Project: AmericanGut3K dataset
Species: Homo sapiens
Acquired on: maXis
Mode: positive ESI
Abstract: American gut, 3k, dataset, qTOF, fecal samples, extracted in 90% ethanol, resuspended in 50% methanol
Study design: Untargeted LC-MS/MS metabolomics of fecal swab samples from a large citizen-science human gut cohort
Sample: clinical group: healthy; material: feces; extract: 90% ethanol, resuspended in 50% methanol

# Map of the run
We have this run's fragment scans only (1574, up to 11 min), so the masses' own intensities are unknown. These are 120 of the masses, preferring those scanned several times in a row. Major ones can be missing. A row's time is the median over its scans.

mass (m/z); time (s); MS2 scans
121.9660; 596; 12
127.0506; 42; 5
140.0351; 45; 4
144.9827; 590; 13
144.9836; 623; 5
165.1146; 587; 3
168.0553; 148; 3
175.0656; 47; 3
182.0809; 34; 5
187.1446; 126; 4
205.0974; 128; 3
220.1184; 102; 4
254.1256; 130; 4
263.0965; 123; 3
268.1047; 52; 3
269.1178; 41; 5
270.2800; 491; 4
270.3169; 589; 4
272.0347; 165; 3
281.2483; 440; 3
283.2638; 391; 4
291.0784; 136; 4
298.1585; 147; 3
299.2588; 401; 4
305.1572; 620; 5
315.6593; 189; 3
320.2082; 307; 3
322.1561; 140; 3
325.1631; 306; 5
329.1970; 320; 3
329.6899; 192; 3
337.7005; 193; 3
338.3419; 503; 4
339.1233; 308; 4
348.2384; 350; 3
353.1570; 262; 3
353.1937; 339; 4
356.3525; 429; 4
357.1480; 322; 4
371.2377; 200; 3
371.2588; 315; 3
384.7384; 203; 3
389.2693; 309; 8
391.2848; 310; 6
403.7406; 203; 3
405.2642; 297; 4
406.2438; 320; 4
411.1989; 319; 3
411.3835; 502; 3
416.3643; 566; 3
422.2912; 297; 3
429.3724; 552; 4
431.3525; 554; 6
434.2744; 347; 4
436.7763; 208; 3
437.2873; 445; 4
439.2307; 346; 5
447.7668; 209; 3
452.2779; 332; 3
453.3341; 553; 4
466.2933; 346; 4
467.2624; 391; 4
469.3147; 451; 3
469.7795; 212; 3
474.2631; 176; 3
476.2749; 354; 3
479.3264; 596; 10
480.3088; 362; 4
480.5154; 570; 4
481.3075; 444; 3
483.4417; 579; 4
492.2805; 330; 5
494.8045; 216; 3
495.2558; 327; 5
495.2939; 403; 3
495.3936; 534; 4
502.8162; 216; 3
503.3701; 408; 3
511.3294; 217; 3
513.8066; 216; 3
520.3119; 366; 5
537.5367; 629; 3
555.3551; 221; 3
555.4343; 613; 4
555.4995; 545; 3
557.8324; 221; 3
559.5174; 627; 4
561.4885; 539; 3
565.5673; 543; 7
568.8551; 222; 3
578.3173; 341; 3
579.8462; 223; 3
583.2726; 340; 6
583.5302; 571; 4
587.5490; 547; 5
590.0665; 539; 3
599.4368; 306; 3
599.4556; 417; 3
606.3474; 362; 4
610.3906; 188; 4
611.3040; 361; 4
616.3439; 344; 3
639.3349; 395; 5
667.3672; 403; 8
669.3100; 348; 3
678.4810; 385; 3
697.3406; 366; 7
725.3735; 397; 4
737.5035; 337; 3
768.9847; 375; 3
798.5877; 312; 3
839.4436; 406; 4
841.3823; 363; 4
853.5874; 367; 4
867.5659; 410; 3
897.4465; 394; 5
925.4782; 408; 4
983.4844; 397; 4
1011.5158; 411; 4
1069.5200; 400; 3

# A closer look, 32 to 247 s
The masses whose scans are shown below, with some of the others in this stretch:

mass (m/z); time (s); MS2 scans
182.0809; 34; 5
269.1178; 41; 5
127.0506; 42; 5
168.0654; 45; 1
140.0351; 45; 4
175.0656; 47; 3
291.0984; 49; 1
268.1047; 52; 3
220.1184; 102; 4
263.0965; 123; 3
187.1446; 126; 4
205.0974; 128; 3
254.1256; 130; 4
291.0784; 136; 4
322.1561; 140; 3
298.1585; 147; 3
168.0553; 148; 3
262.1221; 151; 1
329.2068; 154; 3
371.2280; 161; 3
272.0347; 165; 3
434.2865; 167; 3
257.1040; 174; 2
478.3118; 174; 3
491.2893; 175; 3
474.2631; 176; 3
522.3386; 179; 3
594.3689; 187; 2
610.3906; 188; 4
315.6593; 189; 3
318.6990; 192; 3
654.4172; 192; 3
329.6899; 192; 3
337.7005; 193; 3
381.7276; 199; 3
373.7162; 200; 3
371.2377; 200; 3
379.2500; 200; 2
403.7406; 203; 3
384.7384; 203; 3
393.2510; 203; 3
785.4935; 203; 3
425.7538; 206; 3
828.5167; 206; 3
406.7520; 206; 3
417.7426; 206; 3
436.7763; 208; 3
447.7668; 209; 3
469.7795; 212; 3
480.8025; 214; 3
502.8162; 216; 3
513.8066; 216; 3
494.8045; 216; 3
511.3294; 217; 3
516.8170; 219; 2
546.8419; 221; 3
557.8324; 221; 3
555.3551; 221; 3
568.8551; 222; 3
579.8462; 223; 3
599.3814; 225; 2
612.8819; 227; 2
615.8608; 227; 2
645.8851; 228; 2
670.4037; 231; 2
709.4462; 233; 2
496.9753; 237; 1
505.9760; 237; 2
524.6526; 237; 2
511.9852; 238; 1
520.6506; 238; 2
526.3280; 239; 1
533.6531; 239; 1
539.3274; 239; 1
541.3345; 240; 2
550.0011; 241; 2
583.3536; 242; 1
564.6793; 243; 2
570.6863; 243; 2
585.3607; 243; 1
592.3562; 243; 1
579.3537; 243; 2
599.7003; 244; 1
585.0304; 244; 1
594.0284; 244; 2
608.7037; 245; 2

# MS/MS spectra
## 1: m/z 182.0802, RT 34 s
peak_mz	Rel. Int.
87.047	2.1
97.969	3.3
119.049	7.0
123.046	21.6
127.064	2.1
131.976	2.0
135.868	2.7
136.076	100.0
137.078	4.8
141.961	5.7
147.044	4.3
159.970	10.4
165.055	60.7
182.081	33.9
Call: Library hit: Tyrosine; C9H11NO3; [M+H]+; NC(Cc1ccc(O)cc1)C(=O)O. No standard was run, so an isomer is possible. Belongs to Organic acids and derivatives / Carboxylic acids and derivatives.
Peak formulas, by exact mass: 119.049 C8H7O+ (loss of CH5NO2); 136.076 C8H10NO+ (loss of CH2O2); 147.044 C9H7O2+ (loss of H2O + NH3); 165.055 C9H9O3+ (loss of NH3); 182.081 C9H12NO3+ (precursor)

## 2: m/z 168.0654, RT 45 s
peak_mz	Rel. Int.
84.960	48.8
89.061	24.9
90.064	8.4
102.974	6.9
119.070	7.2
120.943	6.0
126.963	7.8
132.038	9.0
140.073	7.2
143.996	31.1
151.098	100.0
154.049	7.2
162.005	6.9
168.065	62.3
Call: Ion formula probably C8H10NO3+. Some main peaks are unassigned, so the spectrum may be mixed.

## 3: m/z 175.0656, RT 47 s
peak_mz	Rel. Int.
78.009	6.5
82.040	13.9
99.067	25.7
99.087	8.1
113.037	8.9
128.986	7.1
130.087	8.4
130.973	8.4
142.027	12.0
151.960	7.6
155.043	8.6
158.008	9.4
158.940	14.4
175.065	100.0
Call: Ion formula C5H11N4OS+; adduct and structure open. May be an in-source fragment.

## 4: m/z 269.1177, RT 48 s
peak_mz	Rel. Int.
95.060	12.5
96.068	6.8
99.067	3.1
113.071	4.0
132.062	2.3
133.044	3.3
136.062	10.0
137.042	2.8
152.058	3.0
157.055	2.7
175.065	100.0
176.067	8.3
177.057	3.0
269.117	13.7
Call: [M+H]+ of C10H16N6OS, probably CN=C(NC#N)NCCS(=O)Cc1nc[nH]c1C. (p = 0.70). Class: Azoles.
Ranked candidates for C10H16N6OS [M+H]+: CN=C(NC#N)NCCS(=O)Cc1nc[nH]c1C: 70%; other: 30%
Peak formulas, by exact mass: 95.060 C5H7N2+ from *Cc1nc[nH]c1C; 136.062 C5H6N5+; 175.065 C5H11N4OS+ from *S(=O)CCNC(=NC)NC#N; 269.117 C10H17N6OS+ (precursor)

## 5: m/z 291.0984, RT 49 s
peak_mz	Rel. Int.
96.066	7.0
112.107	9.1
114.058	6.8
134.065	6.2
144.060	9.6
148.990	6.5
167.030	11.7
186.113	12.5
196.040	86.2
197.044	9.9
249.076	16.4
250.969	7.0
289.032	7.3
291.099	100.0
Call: [M+Na]+ of C10H16N6OS; best candidate, uncertain: CN=C(NC#N)NCCS(=O)Cc1nc[nH]c1C. (p = 0.62). Class: Azoles. Another ion of the same compound would help confirm this.
Peak formulas, by exact mass: 249.076 C9H14N4NaOS+ (loss of CH2N2); 291.099 C10H16N6NaOS+ (precursor)

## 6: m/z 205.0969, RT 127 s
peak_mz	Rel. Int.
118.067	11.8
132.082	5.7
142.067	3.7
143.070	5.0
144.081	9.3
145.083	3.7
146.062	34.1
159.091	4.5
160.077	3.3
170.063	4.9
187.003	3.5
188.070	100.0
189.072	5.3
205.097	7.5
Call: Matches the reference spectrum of Tryptophan. Formula C11H12N2O2, ion [M+H]+, structure NC(Cc1c[nH]c2ccccc12)C(=O)O. Ambiguous: O=C(O)CNCc1c[nH]c2ccccc12 fits too. Compound class: Indoles and derivatives.
Peak formulas, by exact mass: 144.081 C10H10N+ (loss of CH3NO2); 159.091 C10H11N2+ (loss of CH2O2); 188.070 C11H10NO2+ (loss of NH3); 205.097 C11H13N2O2+ (precursor)

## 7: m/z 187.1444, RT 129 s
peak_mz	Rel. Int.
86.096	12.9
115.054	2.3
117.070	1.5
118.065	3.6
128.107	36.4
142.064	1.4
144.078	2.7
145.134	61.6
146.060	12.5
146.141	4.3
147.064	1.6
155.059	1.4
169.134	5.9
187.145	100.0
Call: Best structure, with high confidence: N-(5-acetamidopentyl)acetamide, CC(=O)NCCCCCNC(C)=O (C9H18N2O2, [M+H]+). (p = 0.96). Class: Carboxylic acids and derivatives.
Ranked candidates for C9H18N2O2 [M+H]+: N-(5-acetamidopentyl)acetamide, CC(=O)NCCCCCNC(C)=O: 96%; other: 4%
Peak formulas, by exact mass: 86.096 C5H12N+; 128.107 C7H14NO+ from *CCCCCNC(C)=O; 145.134 C7H17N2O+ (loss of C2H2O); 187.145 C9H19N2O2+ (precursor)

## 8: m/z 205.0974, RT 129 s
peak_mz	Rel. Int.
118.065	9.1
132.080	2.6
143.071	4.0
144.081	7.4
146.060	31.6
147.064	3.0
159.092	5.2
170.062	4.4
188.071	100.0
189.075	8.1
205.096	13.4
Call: [M+H]+ of Tryptophan (C11H12N2O2); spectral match. NC(Cc1c[nH]c2ccccc12)C(=O)O Ambiguous: O=C(O)CNCc1c[nH]c2ccccc12 fits too. (Organoheterocyclic compounds > Indoles and derivatives).
Peak formulas, by exact mass: 118.065 C8H8N+ (loss of C3H5NO2); 132.080 C9H10N+ (loss of C2H3NO2); 144.081 C10H10N+ (loss of CH3NO2); 146.060 C9H8NO+ (loss of C2H5NO); 159.092 C10H11N2+ (loss of CH2O2); 188.071 C11H10NO2+ (loss of NH3); 205.096 C11H13N2O2+ (precursor)

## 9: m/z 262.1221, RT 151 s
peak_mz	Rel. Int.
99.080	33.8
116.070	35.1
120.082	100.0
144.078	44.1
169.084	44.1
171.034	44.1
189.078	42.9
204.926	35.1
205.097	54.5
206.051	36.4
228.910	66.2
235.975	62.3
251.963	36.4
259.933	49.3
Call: Fragments with one fitting formula: 116.070 C5H10NO2+.

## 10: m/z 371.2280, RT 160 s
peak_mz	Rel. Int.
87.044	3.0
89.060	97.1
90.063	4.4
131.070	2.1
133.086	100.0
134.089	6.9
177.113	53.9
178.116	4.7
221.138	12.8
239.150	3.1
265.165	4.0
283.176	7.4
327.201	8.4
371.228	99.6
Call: Ion formula C16H35O9+; adduct and structure open. (p = 0.99). Class: Organooxygen compounds.
Peak formulas, by exact mass: 89.060 C4H9O2+; 221.138 C10H21O5+; 265.165 C12H25O6+; 283.176 C12H27O7+ (loss of C4H8O2); 327.201 C14H31O8+ (loss of C2H4O); 371.228 C16H35O9+ (precursor)

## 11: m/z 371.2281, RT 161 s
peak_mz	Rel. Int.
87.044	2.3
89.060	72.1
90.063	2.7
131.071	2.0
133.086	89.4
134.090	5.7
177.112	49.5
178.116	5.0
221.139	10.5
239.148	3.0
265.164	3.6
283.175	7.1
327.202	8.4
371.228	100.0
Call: Ion formula C16H35O9+; adduct and structure open. (p = 0.99). Class: Organooxygen compounds.
Peak formulas, by exact mass: 89.060 C4H9O2+; 221.139 C10H21O5+; 265.164 C12H25O6+; 283.175 C12H27O7+ (loss of C4H8O2); 327.202 C14H31O8+ (loss of C2H4O); 371.228 C16H35O9+ (precursor)

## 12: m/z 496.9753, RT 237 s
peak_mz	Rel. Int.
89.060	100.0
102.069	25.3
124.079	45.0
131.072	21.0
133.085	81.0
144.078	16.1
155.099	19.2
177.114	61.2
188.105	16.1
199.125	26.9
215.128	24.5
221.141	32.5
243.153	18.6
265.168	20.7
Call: Fragments with one fitting formula: 89.060 C4H9O2+.

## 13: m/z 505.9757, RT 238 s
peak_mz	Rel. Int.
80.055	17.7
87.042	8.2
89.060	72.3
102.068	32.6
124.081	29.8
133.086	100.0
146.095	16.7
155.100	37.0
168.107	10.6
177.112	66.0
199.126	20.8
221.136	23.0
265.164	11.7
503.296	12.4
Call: Fragments with one fitting formula: 89.060 C4H9O2+.

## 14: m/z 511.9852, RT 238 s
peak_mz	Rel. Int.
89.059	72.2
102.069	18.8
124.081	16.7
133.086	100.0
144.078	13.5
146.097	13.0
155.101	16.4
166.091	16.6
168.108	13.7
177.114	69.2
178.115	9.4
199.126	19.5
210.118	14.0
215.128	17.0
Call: Fragments with one fitting formula: 146.097 C10H12N+, 89.059 C4H9O2+.

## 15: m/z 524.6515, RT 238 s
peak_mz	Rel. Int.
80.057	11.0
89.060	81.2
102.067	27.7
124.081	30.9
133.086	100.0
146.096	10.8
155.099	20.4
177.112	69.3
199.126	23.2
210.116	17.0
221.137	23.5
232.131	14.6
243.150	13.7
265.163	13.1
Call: Fragments with one fitting formula: 146.096 C10H12N+, 89.060 C4H9O2+.

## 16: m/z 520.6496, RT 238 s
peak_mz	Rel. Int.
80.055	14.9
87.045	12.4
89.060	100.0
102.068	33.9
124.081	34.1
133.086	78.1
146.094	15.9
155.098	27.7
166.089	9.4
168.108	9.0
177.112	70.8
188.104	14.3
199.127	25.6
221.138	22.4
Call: Fragments with one fitting formula: 89.060 C4H9O2+, 87.045 C4H7O2+.

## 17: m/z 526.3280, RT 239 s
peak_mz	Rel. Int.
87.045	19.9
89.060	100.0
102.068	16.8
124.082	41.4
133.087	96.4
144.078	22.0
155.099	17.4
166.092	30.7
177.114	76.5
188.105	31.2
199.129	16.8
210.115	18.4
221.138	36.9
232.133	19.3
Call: Fragments with one fitting formula: 89.060 C4H9O2+, 87.045 C4H7O2+.

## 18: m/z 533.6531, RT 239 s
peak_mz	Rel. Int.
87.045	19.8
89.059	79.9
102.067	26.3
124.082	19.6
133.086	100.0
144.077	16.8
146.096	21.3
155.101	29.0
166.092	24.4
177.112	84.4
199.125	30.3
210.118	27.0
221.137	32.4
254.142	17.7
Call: Fragments with one fitting formula: 146.096 C10H12N+, 89.059 C4H9O2+, 87.045 C4H7O2+.

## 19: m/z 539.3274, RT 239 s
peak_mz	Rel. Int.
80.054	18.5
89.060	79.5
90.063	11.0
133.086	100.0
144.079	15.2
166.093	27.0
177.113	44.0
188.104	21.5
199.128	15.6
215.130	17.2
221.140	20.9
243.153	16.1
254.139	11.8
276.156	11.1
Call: Fragments with one fitting formula: 89.060 C4H9O2+.

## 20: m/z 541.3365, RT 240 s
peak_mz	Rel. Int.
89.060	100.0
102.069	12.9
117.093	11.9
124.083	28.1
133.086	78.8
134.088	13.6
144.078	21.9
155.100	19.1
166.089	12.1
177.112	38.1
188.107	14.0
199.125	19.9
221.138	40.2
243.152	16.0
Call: Fragments with one fitting formula: 89.060 C4H9O2+.

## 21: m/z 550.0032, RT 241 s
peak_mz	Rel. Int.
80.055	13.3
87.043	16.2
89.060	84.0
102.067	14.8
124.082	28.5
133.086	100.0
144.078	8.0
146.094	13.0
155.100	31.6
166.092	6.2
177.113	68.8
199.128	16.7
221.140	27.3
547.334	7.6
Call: Fragments with one fitting formula: 89.060 C4H9O2+, 87.043 C4H7O2+.

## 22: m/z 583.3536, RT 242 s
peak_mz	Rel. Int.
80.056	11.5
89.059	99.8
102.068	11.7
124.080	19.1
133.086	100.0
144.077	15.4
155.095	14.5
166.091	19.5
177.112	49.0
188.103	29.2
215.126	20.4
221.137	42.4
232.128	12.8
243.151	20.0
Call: Fragments with one fitting formula: 89.059 C4H9O2+.

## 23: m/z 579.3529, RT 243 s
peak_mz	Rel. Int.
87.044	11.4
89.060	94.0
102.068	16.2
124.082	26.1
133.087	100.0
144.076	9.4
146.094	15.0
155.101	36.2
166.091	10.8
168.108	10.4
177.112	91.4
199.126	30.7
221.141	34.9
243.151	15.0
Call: Ion formula probably C32H51O9+. This scan alone may not settle the call.

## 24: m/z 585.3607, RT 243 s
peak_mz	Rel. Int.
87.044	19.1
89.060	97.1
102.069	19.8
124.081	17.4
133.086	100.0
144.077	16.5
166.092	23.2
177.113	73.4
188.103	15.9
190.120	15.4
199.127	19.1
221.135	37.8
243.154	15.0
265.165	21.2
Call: Fragments with one fitting formula: 89.060 C4H9O2+, 87.044 C4H7O2+.

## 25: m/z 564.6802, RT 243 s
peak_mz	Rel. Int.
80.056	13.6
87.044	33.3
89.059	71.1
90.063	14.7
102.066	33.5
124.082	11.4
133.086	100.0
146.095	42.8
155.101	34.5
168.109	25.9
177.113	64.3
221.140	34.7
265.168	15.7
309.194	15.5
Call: Fragments with one fitting formula: 89.059 C4H9O2+, 87.044 C4H7O2+.

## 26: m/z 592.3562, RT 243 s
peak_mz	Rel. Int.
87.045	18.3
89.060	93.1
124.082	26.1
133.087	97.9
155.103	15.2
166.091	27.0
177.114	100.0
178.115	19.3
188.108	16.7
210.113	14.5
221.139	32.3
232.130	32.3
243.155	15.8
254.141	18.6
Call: Fragments with one fitting formula: 89.060 C4H9O2+, 87.045 C4H7O2+.

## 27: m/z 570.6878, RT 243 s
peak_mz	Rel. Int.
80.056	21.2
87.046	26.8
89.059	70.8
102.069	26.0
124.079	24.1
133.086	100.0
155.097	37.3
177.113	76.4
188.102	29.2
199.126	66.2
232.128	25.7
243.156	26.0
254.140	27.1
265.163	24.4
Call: Fragments with one fitting formula: 89.059 C4H9O2+.

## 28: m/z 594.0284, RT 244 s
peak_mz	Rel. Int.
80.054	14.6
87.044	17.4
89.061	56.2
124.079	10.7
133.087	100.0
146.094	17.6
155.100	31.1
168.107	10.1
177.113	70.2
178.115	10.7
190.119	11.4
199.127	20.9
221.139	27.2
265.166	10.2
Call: Fragments with one fitting formula: 87.044 C4H7O2+.

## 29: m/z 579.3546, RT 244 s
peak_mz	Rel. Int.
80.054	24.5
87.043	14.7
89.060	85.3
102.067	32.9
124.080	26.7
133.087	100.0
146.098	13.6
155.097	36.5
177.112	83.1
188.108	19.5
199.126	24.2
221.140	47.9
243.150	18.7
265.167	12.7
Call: Ion formula probably C32H51O9+. This scan alone may not settle the call. (p = 0.78).
Peak formulas, by exact mass: 87.043 C4H7O2+

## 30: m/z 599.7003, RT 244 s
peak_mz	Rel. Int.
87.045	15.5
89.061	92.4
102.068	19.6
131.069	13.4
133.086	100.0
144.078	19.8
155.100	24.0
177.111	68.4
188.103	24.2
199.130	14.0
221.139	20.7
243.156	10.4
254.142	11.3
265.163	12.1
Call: Fragments with one fitting formula: 87.045 C4H7O2+.

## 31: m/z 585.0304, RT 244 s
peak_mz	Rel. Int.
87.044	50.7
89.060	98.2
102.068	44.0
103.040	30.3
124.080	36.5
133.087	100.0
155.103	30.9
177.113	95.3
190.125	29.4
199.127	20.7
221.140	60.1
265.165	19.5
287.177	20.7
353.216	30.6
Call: Fragments with one fitting formula: 89.060 C4H9O2+, 87.044 C4H7O2+.

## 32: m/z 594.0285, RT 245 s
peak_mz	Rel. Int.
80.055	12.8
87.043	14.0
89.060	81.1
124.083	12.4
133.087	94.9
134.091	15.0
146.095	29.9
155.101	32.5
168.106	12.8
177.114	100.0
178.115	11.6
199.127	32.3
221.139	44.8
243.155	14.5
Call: Fragments with one fitting formula: 146.095 C10H12N+, 89.060 C4H9O2+, 87.043 C4H7O2+.

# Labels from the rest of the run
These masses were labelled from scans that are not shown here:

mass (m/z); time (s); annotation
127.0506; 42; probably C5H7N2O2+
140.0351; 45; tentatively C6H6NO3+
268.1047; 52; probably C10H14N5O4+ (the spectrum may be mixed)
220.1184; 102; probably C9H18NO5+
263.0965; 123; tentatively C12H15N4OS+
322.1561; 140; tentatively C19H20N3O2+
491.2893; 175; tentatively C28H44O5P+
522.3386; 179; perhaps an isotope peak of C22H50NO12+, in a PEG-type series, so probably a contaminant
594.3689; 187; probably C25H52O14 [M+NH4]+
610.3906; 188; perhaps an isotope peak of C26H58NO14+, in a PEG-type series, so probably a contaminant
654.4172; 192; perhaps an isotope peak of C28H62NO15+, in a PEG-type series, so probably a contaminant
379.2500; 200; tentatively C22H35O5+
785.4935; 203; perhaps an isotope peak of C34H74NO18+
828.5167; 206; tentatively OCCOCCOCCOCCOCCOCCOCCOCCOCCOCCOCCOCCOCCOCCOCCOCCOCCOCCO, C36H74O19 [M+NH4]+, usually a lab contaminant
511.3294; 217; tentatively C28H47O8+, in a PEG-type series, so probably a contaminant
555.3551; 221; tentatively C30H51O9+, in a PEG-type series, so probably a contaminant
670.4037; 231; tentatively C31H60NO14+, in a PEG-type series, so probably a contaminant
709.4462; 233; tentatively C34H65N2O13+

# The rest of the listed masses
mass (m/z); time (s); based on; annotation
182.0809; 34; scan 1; putatively Tyrosine, C9H11NO3 [M+H]+
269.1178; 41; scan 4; likely CN=C(NC#N)NCCS(=O)Cc1nc[nH]c1C, C10H16N6OS [M+H]+
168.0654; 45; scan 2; tentatively C8H10NO3+ (the spectrum may be mixed)
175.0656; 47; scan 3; probably C5H11N4OS+
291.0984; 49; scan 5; tentatively CN=C(NC#N)NCCS(=O)Cc1nc[nH]c1C, C10H16N6OS [M+Na]+
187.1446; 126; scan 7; N-(5-acetamidopentyl)acetamide, C9H18N2O2 [M+H]+
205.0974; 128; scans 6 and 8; putatively Tryptophan or an isomer, C11H12N2O2 [M+H]+
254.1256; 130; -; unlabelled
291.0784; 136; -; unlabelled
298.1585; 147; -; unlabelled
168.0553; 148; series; probably an ethoxylated polymer, one of a series 44.026 Da apart in neutral mass
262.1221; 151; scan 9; unlabelled
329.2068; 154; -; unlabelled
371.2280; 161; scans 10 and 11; C16H35O9+
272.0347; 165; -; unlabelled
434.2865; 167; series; probably an ethoxylated polymer, one of a series 44.026 Da apart in neutral mass
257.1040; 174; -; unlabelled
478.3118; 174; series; probably an ethoxylated polymer, one of a series 44.026 Da apart in neutral mass
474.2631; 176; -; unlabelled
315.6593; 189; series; probably an ethoxylated polymer, one of a series 44.026 Da apart in neutral mass
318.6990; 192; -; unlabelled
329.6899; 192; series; probably an ethoxylated polymer, one of a series 44.026 Da apart in neutral mass
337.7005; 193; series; probably an ethoxylated polymer, one of a series 44.026 Da apart in neutral mass
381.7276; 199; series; probably an ethoxylated polymer, one of a series 44.026 Da apart in neutral mass
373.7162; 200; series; probably an ethoxylated polymer, one of a series 44.026 Da apart in neutral mass
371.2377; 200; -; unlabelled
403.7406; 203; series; probably an ethoxylated polymer, one of a series 44.026 Da apart in neutral mass
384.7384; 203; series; probably an ethoxylated polymer, one of a series 44.026 Da apart in neutral mass
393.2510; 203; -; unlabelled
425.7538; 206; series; probably an ethoxylated polymer, one of a series 44.026 Da apart in neutral mass
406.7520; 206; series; probably an ethoxylated polymer, one of a series 44.026 Da apart in neutral mass
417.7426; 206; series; probably an ethoxylated polymer, one of a series 44.026 Da apart in neutral mass
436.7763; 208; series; probably an ethoxylated polymer, one of a series 44.026 Da apart in neutral mass
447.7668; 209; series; probably an ethoxylated polymer, one of a series 44.026 Da apart in neutral mass
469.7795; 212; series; probably an ethoxylated polymer, one of a series 44.026 Da apart in neutral mass
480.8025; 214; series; probably an ethoxylated polymer, one of a series 44.026 Da apart in neutral mass
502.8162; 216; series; probably an ethoxylated polymer, one of a series 44.026 Da apart in neutral mass
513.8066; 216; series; probably an ethoxylated polymer, one of a series 44.026 Da apart in neutral mass
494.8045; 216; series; probably an ethoxylated polymer, one of a series 44.026 Da apart in neutral mass
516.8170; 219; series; probably an ethoxylated polymer, one of a series 44.026 Da apart in neutral mass
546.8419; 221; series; probably an ethoxylated polymer, one of a series 44.026 Da apart in neutral mass
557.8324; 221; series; probably an ethoxylated polymer, one of a series 44.026 Da apart in neutral mass
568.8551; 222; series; probably an ethoxylated polymer, one of a series 44.026 Da apart in neutral mass
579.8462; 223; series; probably an ethoxylated polymer, one of a series 44.026 Da apart in neutral mass
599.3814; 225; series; probably an ethoxylated polymer, one of a series 44.026 Da apart in neutral mass
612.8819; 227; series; probably an ethoxylated polymer, one of a series 44.026 Da apart in neutral mass
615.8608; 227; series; probably an ethoxylated polymer, one of a series 44.026 Da apart in neutral mass
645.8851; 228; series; probably an ethoxylated polymer, one of a series 44.026 Da apart in neutral mass
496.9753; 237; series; probably an ethoxylated polymer, one of a series 44.026 Da apart in neutral mass
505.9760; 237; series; probably an ethoxylated polymer, one of a series 44.026 Da apart in neutral mass
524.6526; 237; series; probably an ethoxylated polymer, one of a series 44.026 Da apart in neutral mass
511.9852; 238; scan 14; unlabelled
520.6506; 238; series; probably an ethoxylated polymer, one of a series 44.026 Da apart in neutral mass
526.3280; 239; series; probably an ethoxylated polymer, one of a series 44.026 Da apart in neutral mass
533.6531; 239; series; probably an ethoxylated polymer, one of a series 44.026 Da apart in neutral mass
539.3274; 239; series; probably an ethoxylated polymer, one of a series 44.026 Da apart in neutral mass
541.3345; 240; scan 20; unlabelled
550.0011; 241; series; probably an ethoxylated polymer, one of a series 44.026 Da apart in neutral mass
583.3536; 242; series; probably an ethoxylated polymer, one of a series 44.026 Da apart in neutral mass
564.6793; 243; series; probably an ethoxylated polymer, one of a series 44.026 Da apart in neutral mass
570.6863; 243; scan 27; unlabelled
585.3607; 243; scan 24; unlabelled
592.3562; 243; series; probably an ethoxylated polymer, one of a series 44.026 Da apart in neutral mass
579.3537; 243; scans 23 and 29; tentatively C32H51O9+, in a PEG-type series, so probably a contaminant
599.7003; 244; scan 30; unlabelled
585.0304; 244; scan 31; unlabelled
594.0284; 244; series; probably an ethoxylated polymer, one of a series 44.026 Da apart in neutral mass
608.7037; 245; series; probably an ethoxylated polymer, one of a series 44.026 Da apart in neutral mass